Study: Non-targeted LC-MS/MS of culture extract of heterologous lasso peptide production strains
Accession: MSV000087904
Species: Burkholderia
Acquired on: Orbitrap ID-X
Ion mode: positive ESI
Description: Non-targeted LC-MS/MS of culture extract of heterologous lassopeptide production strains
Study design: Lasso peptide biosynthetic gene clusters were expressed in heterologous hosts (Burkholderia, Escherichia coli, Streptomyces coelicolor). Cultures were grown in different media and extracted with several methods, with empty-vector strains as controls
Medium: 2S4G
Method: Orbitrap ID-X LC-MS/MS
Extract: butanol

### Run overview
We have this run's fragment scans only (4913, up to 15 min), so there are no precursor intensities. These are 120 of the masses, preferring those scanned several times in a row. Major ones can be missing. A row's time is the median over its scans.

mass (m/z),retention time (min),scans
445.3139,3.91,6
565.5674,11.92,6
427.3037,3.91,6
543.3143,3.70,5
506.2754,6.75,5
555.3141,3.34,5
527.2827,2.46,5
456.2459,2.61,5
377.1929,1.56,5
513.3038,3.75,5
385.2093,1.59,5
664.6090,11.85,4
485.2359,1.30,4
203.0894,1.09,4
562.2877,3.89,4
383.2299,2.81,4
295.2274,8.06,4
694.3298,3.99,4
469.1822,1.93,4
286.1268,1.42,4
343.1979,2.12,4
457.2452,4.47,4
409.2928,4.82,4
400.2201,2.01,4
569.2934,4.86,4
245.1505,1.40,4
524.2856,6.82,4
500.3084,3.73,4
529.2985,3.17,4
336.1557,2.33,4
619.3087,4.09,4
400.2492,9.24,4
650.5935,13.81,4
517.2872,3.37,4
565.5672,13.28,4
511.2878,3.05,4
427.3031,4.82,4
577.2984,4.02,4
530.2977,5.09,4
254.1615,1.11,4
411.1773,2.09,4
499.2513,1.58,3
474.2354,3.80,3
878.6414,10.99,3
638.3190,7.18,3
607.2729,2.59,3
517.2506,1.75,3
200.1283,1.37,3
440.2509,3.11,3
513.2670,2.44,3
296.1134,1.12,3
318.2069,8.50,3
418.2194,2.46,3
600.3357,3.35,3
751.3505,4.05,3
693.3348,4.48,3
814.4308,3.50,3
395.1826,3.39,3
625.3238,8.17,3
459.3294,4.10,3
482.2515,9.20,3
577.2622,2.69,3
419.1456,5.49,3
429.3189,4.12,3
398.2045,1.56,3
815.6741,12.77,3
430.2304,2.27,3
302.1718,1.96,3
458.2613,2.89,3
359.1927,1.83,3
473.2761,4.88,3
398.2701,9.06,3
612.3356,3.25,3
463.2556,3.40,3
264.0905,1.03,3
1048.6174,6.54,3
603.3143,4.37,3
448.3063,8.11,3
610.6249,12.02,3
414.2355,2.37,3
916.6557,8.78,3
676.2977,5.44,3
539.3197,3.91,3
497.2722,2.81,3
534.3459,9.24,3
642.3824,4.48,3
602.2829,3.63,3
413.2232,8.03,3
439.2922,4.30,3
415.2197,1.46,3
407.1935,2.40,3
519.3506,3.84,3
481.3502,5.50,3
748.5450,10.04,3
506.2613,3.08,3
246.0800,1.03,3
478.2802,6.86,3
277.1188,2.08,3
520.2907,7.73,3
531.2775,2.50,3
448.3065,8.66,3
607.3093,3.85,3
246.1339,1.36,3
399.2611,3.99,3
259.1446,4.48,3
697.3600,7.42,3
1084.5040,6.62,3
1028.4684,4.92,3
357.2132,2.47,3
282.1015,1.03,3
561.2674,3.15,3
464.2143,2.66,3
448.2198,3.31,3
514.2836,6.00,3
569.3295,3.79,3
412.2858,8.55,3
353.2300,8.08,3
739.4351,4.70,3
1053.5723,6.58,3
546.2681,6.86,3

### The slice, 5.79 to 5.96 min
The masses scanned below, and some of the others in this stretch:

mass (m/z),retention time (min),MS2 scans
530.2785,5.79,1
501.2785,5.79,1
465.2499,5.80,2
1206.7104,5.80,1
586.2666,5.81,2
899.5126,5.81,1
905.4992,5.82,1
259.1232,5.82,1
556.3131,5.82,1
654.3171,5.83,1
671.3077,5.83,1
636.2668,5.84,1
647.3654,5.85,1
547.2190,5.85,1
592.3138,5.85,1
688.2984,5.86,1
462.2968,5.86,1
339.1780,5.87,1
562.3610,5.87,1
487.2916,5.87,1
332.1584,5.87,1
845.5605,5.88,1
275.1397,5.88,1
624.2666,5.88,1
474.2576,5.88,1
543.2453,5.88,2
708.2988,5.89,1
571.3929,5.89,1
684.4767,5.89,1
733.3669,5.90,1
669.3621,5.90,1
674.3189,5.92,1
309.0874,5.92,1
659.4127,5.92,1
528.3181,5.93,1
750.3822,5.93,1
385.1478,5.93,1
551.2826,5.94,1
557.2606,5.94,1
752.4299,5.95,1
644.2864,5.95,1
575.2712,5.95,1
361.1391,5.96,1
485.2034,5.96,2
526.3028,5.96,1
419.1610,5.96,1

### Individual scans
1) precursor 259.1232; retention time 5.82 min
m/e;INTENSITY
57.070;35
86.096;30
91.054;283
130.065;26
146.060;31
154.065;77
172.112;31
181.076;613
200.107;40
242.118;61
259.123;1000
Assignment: Likely formula C18H14N2 ([M+H]+, ion C18H15N2+).
Peak formulas, by exact mass:
91.054 = C7H7+
130.065 = C9H8N+
154.065 = C11H8N+
181.076 = C12H9N2+
259.123 = C18H15N2+ precursor
Possible structures for C18H14N2 [M+H]+ (probability):
1-benzyl-9H-pyrido[3,4-b]indole, c1ccc(Cc2nccc3c2[nH]c2ccccc23)cc1, p=0.15
Marinoquinoline C, c1ccc(Cc2nc3ccccc3c3cc[nH]c23)cc1, p=0.07
other, p=0.78

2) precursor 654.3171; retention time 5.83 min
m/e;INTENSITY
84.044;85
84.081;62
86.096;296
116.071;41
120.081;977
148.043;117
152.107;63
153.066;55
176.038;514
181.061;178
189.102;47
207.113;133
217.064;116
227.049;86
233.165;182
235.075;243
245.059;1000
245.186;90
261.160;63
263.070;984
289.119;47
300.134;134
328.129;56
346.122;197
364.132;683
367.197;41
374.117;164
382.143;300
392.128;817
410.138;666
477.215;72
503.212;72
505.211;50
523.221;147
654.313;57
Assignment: By mass alone: 153.066 C7H9N2O2+, 152.107 C9H14NO+, 120.081 C8H10N+, 86.096 C5H12N+, 84.081 C5H10N+, 84.044 C4H6NO+. Commonly read as 120.081 (phenylalanine immonium), 86.096 (leucine or isoleucine immonium), though other structures fit. Formula candidates: C30H48N5O9S+, score 0.31; C38H44N3O7+, score 0.16. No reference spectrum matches.

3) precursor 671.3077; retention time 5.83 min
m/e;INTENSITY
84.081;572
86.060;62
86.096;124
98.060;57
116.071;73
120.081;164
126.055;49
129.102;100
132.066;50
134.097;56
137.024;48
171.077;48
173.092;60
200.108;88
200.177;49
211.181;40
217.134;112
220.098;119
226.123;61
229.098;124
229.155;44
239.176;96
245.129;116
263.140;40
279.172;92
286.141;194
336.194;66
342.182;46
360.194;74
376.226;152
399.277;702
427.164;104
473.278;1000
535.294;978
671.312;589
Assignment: By mass alone: 173.092 C7H13N2O3+, 134.097 C9H12N+, 129.102 C6H13N2O+, 120.081 C8H10N+, 116.071 C5H10NO2+, 98.060 C5H8NO+, 86.096 C5H12N+, 86.060 C4H8NO+, 84.081 C5H10N+. Commonly read as 120.081 (phenylalanine immonium), 84.081 (lysine or pipecolate immonium), though other structures fit. Formula: undetermined. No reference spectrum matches.

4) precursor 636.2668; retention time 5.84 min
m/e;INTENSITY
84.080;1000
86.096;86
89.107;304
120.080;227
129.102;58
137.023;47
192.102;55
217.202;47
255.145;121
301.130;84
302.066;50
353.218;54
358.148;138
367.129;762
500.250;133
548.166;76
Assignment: By mass alone: 120.080 C8H10N+, 89.107 C4H13N2+, 86.096 C5H12N+, 84.080 C5H10N+. Commonly read as 120.080 (phenylalanine immonium), 84.080 (lysine or pipecolate immonium), though other structures fit. Formula: undetermined. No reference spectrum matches.

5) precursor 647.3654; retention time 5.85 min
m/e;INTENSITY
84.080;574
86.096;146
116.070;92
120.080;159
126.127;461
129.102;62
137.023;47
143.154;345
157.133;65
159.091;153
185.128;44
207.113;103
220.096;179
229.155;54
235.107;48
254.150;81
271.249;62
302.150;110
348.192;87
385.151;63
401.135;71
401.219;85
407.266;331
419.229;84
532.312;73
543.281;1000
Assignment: By mass alone: 159.091 C10H11N2+, 143.154 C8H19N2+, 126.127 C8H16N+, 120.080 C8H10N+, 116.070 C5H10NO2+, 86.096 C5H12N+, 84.080 C5H10N+. Commonly read as 159.091 (tryptophan immonium), 120.080 (phenylalanine immonium), 84.080 (lysine or pipecolate immonium), though other structures fit. Formula: undetermined. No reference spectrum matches.

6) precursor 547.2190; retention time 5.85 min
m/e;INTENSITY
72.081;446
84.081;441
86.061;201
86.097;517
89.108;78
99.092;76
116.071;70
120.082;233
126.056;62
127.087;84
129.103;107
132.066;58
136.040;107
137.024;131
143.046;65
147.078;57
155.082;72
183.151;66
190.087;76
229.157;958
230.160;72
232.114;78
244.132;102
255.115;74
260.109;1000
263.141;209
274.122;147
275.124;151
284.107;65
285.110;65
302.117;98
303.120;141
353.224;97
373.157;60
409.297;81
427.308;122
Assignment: By mass alone: 129.103 C6H13N2O+, 127.087 C6H11N2O+, 116.071 C5H10NO2+, 99.092 C5H11N2+, 89.108 C4H13N2+, 86.097 C5H12N+, 86.061 C4H8NO+, 84.081 C5H10N+, 72.081 C4H10N+. Commonly read as 86.097 (leucine or isoleucine immonium), 84.081 (lysine or pipecolate immonium), though other structures fit. Formula: undetermined. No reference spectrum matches.

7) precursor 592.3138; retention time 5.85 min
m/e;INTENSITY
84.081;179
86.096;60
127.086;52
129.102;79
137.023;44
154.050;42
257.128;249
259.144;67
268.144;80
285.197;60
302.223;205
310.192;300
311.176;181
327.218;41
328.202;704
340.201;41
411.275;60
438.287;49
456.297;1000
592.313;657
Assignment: By mass alone: 129.102 C6H13N2O+, 86.096 C5H12N+, 84.081 C5H10N+. Commonly read as 84.081 (lysine or pipecolate immonium), though other structures fit. Formula candidates: C32H42N5O6+, score 0.14. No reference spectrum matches.

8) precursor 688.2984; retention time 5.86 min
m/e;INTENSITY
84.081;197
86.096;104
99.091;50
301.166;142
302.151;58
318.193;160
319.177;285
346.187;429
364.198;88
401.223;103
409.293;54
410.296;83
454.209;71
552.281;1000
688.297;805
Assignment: By mass alone: 86.096 C5H12N+, 84.081 C5H10N+. Commonly read as 84.081 (lysine or pipecolate immonium), though other structures fit. Formula: undetermined. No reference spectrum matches.

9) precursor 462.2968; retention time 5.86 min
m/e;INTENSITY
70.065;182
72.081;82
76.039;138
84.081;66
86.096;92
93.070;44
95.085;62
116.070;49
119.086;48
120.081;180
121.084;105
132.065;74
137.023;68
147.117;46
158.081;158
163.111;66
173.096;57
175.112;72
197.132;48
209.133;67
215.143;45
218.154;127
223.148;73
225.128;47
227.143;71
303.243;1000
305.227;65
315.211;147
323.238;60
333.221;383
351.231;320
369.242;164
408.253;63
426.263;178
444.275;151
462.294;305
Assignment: Tentative composition C25H40N3O5+.
Peak formulas, by exact mass:
70.065 = C4H8N+
72.081 = C4H10N+
76.039 = C2H6NO2+
84.081 = C5H10N+
86.096 = C5H12N+
93.070 = C7H9+
95.085 = C7H11+
116.070 = C5H10NO2+
119.086 = C9H11+
120.081 = C8H10N+
132.065 = C5H10NO3+
137.023 = C7H5O3+
147.117 = C11H15+
158.081 = C7H12NO3+
163.111 = C11H15O+
173.096 = C12H13O+
175.112 = C12H15O+
197.132 = C15H17+
209.133 = C16H17+
215.143 = C15H19O+
218.154 = C14H20NO+
223.148 = C17H19+
225.128 = C16H17O+
227.143 = C16H19O+
303.243 = C19H31N2O+
305.227 = C23H29+
315.211 = C24H27+
323.238 = C23H31O+
333.221 = C24H29O+
351.231 = C24H31O2+
369.242 = C24H33O3+
462.294 = C25H40N3O5+ precursor

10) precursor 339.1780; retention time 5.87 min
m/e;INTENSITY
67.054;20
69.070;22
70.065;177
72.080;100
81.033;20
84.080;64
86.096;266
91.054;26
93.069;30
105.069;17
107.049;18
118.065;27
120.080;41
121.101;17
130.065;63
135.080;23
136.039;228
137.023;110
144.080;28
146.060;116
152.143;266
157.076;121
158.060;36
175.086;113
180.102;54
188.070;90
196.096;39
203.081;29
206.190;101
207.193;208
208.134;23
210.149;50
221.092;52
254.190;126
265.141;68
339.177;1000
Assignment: By mass alone: 157.076 C10H9N2+, 152.143 C10H18N+, 144.080 C10H10N+, 130.065 C9H8N+, 121.101 C9H13+, 120.080 C8H10N+, 118.065 C8H8N+, 105.069 C8H9+, 93.069 C7H9+, 91.054 C7H7+, 86.096 C5H12N+, 84.080 C5H10N+, 72.080 C4H10N+, 70.065 C4H8N+, 69.070 C5H9+, 67.054 C5H7+. Commonly read as 130.065 (indole methylene), 120.080 (phenylalanine immonium), 86.096 (leucine or isoleucine immonium), though other structures fit. Formula candidates: C14H23N6O4+, score 0.10. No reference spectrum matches.

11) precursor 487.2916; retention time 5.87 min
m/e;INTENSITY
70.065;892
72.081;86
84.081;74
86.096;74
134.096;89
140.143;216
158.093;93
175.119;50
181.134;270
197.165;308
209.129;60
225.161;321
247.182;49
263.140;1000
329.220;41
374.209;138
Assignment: Tentative composition C26H39N4O5+.
Peak formulas, by exact mass:
70.065 = C4H8N+
72.081 = C4H10N+
84.081 = C5H10N+
86.096 = C5H12N+
134.096 = C9H12N+
140.143 = C9H18N+
158.093 = C6H12N3O2+
175.119 = C6H15N4O2+
181.134 = C10H17N2O+
197.165 = C11H21N2O+
209.129 = C11H17N2O2+
225.161 = C12H21N2O2+
247.182 = C15H23N2O+
263.140 = C14H19N2O3+

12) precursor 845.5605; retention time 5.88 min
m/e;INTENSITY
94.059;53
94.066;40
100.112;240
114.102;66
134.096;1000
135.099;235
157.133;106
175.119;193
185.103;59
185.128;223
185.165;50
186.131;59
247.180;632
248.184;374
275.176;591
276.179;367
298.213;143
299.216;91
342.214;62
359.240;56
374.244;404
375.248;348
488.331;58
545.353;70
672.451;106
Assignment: By mass alone: 134.096 C9H12N+, 114.102 C5H12N3+, 100.112 C6H14N+. Formula: undetermined. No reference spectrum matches.

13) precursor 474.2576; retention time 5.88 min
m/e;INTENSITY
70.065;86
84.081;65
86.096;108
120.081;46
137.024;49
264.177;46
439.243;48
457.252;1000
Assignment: By mass alone: 86.096 C5H12N+, 84.081 C5H10N+, 70.065 C4H8N+. Formula: undetermined. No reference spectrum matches.

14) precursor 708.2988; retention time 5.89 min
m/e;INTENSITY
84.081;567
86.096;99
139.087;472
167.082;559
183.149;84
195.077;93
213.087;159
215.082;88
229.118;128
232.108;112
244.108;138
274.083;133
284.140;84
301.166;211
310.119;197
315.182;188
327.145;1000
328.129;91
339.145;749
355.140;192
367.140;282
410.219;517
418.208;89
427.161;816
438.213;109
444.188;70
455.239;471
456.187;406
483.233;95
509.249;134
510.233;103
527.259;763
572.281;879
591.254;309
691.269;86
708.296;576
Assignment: Formula candidates: C33H46N3O14+, score 0.73. The first would be C33H45N3O14 as [M+H]+. Assuming C33H46N3O14+: fragment formulas: 691.269 C33H43N2O14+, 591.254 C29H39N2O11+, 572.281 C26H42N3O11+, 527.259 C25H39N2O10+, 510.233 C25H36NO10+, 509.249 C25H37N2O9+, 483.233 C23H35N2O9+, 456.187 C21H30NO10+, 455.239 C22H35N2O8+, 444.188 C20H30NO10+, 438.213 C22H32NO8+, 427.161 C20H27O10+, 418.208 C19H32NO9+, 410.219 C21H32NO7+, 367.140 C18H23O8+, 355.140 C17H23O8+, 339.145 C17H23O7+, 328.129 C17H18N3O4+, 327.145 C16H23O7+, 315.182 C16H27O6+, 310.119 C17H16N3O3+, 284.140 C16H18N3O2+, 274.083 C13H12N3O4+, 244.108 C13H14N3O2+, 232.108 C12H14N3O2+, 229.118 C10H17N2O4+, 215.082 C12H11N2O2+, 213.087 C9H13N2O4+, 195.077 C9H11N2O3+, 183.149 C10H19N2O+, 167.082 C8H11N2O2+, 139.087 C7H11N2O+, 86.096 C5H12N+, 84.081 C5H10N+. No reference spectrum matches.

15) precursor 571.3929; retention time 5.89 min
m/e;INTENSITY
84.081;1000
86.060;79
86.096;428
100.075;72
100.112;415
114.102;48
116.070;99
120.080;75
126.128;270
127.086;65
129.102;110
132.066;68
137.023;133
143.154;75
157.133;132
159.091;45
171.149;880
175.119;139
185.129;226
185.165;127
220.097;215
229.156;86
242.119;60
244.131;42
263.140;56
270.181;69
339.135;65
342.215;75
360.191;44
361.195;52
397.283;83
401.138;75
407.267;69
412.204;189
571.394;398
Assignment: By mass alone: 171.149 C9H19N2O+, 157.133 C8H17N2O+, 143.154 C8H19N2+, 132.066 C5H10NO3+, 127.086 C6H11N2O+, 126.128 C8H16N+, 120.080 C8H10N+, 116.070 C5H10NO2+, 100.112 C6H14N+, 100.075 C5H10NO+, 86.096 C5H12N+, 86.060 C4H8NO+, 84.081 C5H10N+. Commonly read as 86.096 (leucine or isoleucine immonium), 84.081 (lysine or pipecolate immonium), though other structures fit. Formula: undetermined. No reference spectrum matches.

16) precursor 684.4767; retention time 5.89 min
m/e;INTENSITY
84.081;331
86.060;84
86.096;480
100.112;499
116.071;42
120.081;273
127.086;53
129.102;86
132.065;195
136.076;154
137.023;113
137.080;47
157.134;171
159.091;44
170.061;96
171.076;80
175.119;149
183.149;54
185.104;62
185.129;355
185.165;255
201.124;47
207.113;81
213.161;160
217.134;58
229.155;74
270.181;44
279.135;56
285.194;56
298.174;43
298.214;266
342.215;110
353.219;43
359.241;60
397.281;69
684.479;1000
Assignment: By mass alone: 171.076 C7H11N2O3+, 157.134 C8H17N2O+, 136.076 C8H10NO+, 132.065 C5H10NO3+, 129.102 C6H13N2O+, 127.086 C6H11N2O+, 120.081 C8H10N+, 116.071 C5H10NO2+, 100.112 C6H14N+, 86.096 C5H12N+, 86.060 C4H8NO+, 84.081 C5H10N+. Commonly read as 136.076 (tyrosine immonium), 120.081 (phenylalanine immonium), 86.096 (leucine or isoleucine immonium), though other structures fit. Formula: undetermined. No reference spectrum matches.

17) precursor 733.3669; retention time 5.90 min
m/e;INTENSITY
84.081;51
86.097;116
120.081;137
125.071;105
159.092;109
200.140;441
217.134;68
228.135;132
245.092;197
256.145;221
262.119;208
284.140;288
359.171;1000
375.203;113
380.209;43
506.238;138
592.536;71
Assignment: By mass alone: 159.092 C10H11N2+, 125.071 C6H9N2O+, 120.081 C8H10N+, 86.097 C5H12N+, 84.081 C5H10N+. Formula: undetermined. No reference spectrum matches.

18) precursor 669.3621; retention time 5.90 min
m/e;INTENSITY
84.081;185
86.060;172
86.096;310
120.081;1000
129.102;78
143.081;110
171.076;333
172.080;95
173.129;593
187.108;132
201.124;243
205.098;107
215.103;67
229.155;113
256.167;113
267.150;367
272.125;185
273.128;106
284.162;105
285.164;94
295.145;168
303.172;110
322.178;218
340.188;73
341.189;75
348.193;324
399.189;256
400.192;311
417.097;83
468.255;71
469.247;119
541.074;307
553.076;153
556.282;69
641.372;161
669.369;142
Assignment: By mass alone: 173.129 C8H17N2O2+, 171.076 C7H11N2O3+, 143.081 C6H11N2O2+, 129.102 C6H13N2O+, 120.081 C8H10N+, 86.096 C5H12N+, 86.060 C4H8NO+, 84.081 C5H10N+. Commonly read as 120.081 (phenylalanine immonium), 86.096 (leucine or isoleucine immonium), 84.081 (lysine or pipecolate immonium), though other structures fit. Formula: undetermined. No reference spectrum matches.

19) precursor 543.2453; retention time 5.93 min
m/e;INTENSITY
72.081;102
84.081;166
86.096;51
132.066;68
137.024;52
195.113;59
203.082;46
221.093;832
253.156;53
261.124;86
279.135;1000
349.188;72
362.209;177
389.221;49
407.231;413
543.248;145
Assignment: Likely formula C27H34N4O8 ([M+H]+, ion C27H35N4O8+).

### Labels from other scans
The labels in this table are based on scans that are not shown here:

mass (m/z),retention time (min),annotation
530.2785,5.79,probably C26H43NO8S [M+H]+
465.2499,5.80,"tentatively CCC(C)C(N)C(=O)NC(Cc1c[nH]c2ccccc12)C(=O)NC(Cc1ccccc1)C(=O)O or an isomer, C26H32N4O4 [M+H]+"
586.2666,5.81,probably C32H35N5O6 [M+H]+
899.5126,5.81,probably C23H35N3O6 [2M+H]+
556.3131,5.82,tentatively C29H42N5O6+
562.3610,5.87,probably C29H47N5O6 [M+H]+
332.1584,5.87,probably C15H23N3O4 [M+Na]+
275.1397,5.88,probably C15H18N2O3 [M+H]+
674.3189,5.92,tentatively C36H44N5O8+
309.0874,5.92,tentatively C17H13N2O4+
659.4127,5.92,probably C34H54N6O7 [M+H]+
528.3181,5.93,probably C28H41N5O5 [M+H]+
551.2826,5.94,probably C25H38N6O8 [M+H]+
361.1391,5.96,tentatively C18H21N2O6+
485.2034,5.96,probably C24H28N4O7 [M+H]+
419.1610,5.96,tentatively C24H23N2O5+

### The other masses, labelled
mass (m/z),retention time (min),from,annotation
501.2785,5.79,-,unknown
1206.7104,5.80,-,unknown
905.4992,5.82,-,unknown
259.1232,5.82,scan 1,probably C18H14N2 [M+H]+
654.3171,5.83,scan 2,unknown
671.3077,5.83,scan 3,unknown
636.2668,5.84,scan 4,unknown
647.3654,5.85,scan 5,unknown
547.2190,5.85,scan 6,unknown
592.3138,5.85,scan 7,unknown
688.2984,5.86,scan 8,unknown
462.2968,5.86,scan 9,tentatively C25H40N3O5+
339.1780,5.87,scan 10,unknown
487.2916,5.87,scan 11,tentatively C26H39N4O5+
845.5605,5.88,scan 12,unknown
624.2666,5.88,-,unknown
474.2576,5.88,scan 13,unknown
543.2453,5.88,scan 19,probably C27H34N4O8 [M+H]+
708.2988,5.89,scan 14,unknown
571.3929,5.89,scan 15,unknown
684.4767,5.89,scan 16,unknown
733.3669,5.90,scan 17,unknown
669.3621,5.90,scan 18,unknown
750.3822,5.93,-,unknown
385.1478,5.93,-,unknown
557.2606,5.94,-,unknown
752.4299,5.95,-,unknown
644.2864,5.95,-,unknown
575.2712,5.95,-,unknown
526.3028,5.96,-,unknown